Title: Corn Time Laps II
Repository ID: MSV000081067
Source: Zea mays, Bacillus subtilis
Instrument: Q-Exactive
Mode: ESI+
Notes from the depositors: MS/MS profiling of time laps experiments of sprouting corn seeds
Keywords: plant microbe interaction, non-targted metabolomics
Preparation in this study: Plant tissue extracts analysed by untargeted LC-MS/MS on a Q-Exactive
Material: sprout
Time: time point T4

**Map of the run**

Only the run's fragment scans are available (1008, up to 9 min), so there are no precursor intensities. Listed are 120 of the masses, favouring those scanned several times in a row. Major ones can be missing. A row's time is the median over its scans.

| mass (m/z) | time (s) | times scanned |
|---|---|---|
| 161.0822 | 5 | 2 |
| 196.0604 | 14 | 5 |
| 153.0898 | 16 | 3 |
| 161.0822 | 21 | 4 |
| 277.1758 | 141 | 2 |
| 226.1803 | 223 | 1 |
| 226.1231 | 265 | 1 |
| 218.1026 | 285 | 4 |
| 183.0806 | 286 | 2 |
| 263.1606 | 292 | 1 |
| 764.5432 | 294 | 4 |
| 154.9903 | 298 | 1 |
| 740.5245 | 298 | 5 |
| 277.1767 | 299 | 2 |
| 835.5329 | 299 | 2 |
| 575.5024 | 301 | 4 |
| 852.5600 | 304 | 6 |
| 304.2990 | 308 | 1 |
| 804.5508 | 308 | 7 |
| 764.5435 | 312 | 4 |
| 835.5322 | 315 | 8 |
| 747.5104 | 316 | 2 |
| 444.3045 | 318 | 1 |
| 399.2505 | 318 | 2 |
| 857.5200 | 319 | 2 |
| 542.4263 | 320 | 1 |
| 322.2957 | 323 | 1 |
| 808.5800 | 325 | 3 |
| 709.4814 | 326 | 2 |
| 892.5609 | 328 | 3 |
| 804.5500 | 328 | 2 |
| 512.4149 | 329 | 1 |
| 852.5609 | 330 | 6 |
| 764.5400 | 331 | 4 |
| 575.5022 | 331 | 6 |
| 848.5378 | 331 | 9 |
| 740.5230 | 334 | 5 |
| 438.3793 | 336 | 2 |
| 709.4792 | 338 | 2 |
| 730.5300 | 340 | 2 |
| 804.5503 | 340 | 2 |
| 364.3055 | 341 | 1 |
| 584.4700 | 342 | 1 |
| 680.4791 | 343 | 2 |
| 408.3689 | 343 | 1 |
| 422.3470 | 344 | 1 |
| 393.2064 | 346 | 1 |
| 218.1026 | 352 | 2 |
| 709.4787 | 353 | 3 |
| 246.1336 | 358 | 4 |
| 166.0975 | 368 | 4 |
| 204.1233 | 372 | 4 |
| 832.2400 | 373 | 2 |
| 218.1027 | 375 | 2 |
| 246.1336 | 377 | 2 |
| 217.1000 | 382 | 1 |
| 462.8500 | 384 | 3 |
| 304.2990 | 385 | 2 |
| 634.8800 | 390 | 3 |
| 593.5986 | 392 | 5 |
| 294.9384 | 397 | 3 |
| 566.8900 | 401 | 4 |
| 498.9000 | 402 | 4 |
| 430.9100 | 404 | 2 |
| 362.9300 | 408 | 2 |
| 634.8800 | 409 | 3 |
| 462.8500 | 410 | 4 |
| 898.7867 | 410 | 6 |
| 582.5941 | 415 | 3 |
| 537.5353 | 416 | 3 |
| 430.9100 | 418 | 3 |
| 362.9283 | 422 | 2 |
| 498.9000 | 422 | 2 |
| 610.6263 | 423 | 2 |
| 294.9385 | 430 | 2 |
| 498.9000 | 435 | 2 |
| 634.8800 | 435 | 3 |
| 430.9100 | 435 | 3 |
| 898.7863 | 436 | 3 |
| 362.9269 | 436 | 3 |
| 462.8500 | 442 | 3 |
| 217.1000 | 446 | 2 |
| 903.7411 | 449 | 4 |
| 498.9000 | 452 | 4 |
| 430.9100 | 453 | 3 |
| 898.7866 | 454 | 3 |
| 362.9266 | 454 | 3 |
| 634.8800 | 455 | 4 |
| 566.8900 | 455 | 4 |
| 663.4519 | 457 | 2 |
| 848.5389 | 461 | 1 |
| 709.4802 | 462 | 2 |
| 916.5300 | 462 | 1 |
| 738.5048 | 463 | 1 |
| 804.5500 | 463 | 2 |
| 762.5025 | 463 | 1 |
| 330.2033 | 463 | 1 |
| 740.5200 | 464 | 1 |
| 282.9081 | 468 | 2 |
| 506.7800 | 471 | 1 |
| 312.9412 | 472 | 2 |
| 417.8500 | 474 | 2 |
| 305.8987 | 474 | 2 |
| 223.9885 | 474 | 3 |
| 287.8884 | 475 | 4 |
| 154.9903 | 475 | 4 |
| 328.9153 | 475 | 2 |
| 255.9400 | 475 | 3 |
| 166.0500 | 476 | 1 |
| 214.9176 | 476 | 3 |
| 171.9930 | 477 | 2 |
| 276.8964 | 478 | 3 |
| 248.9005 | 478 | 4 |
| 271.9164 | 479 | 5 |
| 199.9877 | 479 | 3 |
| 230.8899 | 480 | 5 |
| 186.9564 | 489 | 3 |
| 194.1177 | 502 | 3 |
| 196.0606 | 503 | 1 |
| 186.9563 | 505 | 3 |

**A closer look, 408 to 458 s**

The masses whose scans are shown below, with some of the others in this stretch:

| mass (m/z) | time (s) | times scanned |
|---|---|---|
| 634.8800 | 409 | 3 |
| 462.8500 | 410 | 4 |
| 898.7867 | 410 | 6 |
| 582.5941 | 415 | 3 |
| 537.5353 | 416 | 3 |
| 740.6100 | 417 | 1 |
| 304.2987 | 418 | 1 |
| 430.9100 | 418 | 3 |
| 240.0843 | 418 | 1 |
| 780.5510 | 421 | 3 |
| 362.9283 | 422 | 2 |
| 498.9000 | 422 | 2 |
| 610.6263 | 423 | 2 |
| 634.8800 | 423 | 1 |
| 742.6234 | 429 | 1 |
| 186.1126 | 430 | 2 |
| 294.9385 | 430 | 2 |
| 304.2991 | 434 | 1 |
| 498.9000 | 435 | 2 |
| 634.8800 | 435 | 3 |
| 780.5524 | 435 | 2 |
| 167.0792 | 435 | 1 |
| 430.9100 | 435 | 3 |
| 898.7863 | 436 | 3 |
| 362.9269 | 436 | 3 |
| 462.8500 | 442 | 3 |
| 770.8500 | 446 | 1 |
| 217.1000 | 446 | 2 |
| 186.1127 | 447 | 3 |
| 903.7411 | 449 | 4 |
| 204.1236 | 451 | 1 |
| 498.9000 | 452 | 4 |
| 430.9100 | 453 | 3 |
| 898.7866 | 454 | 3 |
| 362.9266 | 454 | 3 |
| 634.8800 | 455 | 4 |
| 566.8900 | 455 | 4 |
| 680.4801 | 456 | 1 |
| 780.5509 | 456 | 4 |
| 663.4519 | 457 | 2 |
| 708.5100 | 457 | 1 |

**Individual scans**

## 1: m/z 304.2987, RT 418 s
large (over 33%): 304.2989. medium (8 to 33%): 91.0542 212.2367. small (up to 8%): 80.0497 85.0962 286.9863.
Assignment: Ion formula C21H38N+; adduct and structure open. (p = 1.00) Likely class: Benzene and substituted derivatives.

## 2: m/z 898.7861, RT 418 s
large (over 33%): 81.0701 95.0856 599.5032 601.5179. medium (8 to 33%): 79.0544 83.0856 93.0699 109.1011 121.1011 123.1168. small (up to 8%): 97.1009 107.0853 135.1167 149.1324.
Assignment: Level 3: TG 54:5 | C57H100O6 | [M+NH4]+.

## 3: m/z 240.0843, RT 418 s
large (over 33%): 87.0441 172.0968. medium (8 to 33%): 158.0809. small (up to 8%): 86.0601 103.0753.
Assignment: Ion C9H15NNaO5+, likely [M+Na]+ of C9H15NO5; structure open. (p = 0.92) Likely class: Carboxylic acids and derivatives. Another ion of the same compound would help confirm this.

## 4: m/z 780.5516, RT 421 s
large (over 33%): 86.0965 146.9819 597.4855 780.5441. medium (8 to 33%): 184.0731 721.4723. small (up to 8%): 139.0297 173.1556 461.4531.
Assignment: Ion C42H80NNaO8P+, likely [M+Na]+ of C42H80NO8P; structure open. (p = 0.97) Likely class: Glycerophospholipids.

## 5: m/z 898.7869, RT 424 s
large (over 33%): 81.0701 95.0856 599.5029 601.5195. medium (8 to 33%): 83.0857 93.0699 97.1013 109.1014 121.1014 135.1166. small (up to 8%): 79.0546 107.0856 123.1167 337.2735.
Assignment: Lipid: TG 54:5 (C57H100O6, [M+NH4]+).

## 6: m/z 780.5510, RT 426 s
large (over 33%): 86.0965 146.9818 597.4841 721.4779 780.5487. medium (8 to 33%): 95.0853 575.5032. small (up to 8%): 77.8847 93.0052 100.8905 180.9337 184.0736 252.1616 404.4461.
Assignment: Ion C42H80NNaO8P+, likely [M+Na]+ of C42H80NO8P; structure open. (p = 0.97) Likely class: Glycerophospholipids.

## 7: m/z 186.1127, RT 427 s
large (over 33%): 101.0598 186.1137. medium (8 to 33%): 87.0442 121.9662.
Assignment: Ion formula C9H16NO3+; adduct and structure open. (p = 0.99)

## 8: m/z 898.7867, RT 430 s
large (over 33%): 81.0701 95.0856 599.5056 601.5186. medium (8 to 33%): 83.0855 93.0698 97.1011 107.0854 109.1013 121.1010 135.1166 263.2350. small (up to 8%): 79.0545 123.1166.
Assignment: [M+NH4]+ of TG 54:5, C57H100O6 (rule-based lipid annotation). Sum composition; the individual chains are not resolved.

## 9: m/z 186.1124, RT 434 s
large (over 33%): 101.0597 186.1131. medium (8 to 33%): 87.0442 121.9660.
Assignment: Ion formula C9H16NO3+; adduct and structure open. (p = 0.99)

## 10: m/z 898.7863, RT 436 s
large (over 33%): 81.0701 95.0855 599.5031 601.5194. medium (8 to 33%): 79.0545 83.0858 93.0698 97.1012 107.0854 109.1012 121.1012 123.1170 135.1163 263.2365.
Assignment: triacylglycerol; TG 54:5; C57H100O6; [M+NH4]+. Sum composition; the individual chains are not resolved.

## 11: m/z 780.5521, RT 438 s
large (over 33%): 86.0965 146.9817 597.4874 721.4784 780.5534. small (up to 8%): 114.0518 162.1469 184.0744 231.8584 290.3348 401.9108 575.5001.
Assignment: Ion C42H80NNaO8P+, likely [M+Na]+ of C42H80NO8P; structure open. (p = 0.97) Likely class: Glycerophospholipids.

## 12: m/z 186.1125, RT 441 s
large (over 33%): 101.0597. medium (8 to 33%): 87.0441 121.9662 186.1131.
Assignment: Ion formula C9H16NO3+; adduct and structure open. (p = 0.99)

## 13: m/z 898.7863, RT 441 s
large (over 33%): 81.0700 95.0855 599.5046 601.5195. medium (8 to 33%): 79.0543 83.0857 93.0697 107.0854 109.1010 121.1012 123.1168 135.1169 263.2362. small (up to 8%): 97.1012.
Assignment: Level 3: TG 54:5 | C57H100O6 | [M+NH4]+. Only the total of carbons and double bonds is known.

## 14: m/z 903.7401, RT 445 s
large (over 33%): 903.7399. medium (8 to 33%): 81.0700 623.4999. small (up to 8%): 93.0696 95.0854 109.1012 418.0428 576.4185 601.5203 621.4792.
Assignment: Ion C57H100NaO6+, likely [M+Na]+ of C57H100O6; structure open. (p = 0.96) Likely class: Glycerolipids.

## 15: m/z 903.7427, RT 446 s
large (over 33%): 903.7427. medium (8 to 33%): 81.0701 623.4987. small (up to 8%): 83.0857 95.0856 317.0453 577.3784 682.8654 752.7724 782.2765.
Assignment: Best ion formula, uncertain: C57H100NaO6+.

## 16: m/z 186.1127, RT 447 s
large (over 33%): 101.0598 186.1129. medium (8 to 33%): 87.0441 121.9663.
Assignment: Ion formula C9H16NO3+; adduct and structure open. (p = 0.99)

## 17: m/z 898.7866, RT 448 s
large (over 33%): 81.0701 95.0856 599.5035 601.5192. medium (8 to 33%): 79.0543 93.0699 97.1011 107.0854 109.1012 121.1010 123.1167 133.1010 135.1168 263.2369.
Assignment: Elutes with scan 14, and together they fit one molecule, C57H100O6, as [M+Na]+ there and [M+NH4]+ here. Level 3: TG 54:5 | C57H100O6 | [M+NH4]+. Sum composition; the individual chains are not resolved.

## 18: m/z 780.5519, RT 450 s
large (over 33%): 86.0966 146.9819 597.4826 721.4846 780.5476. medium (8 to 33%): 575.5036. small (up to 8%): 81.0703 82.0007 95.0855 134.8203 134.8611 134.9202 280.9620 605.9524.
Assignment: Ion C42H80NNaO8P+, likely [M+Na]+ of C42H80NO8P; structure open. (p = 0.97) Likely class: Glycerophospholipids.

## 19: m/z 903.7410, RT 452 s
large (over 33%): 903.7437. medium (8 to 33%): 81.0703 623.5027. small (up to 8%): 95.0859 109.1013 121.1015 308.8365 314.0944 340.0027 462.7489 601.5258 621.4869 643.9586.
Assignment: Appears at about the same time as scan 17, and together they fit one molecule, C57H100O6, as [M+NH4]+ there and [M+Na]+ here. The ion is then C57H100NaO6+.

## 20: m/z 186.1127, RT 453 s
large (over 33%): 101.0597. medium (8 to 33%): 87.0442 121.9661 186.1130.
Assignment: Ion formula C9H16NO3+; adduct and structure open. (p = 0.99)

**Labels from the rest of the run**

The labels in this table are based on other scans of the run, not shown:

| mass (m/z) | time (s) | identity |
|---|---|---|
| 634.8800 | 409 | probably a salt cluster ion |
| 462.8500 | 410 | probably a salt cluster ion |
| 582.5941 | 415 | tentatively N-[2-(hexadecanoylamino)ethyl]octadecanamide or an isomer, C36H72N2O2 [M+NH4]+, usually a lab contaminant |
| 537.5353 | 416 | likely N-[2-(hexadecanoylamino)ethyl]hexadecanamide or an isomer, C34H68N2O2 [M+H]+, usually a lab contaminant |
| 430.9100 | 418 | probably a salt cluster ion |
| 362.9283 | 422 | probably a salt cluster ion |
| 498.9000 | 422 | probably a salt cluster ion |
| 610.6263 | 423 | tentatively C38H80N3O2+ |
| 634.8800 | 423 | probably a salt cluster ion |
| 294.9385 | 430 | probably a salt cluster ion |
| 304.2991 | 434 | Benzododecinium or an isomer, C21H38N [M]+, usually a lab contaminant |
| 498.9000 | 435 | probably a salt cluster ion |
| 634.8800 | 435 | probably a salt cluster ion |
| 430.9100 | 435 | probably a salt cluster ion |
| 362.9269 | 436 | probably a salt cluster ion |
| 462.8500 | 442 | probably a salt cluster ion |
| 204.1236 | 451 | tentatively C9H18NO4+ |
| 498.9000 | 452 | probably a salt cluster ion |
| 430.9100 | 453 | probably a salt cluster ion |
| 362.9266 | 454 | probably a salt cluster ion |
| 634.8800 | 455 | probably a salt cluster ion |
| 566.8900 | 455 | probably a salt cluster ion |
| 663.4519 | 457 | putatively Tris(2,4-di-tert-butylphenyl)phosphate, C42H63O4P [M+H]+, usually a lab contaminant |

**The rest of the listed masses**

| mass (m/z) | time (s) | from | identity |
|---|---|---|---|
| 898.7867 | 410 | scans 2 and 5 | TG 54:5, C57H100O6 [M+NH4]+ |
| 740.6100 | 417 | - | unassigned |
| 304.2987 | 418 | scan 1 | C21H38N+ |
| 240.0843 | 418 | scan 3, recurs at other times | probably C9H15NO5 [M+Na]+ (perhaps background, or a peak's tail) |
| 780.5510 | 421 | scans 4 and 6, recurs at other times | probably C42H80NO8P [M+Na]+ (perhaps background, or a peak's tail) |
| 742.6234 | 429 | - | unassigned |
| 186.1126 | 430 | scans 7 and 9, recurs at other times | C9H16NO3+ (perhaps background, or a peak's tail) |
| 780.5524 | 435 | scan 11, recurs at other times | probably C42H80NO8P [M+Na]+ (perhaps background, or a peak's tail) |
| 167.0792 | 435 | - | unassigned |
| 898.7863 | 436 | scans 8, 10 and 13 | TG 54:5, C57H100O6 [M+NH4]+ |
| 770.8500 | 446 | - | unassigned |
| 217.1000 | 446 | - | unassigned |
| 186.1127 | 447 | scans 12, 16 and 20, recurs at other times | C9H16NO3+ (perhaps background, or a peak's tail) |
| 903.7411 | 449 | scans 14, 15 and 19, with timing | probably [M+Na]+ of the molecule that gives 898.7866 (TG 54:5) |
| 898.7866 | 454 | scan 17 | TG 54:5, C57H100O6 [M+NH4]+ |
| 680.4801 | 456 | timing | probably [M+NH4]+ of the molecule that gives 663.4519 (putatively Tris(2,4-di-tert-butylphenyl)phosphate), usually a lab contaminant |
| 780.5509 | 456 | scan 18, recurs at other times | probably C42H80NO8P [M+Na]+ (perhaps background, or a peak's tail) |
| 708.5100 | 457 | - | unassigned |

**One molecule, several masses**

- At 454 s, 2 masses probably come from one molecule, TG 54:5 (C57H100O6): 898.7866 [M+NH4]+ and 903.7411 [M+Na]+.
- At 457 s, 2 masses probably come from one molecule, putatively Tris(2,4-di-tert-butylphenyl)phosphate (C42H63O4P), usually a lab contaminant: 663.4519 [M+H]+ and 680.4801 [M+NH4]+.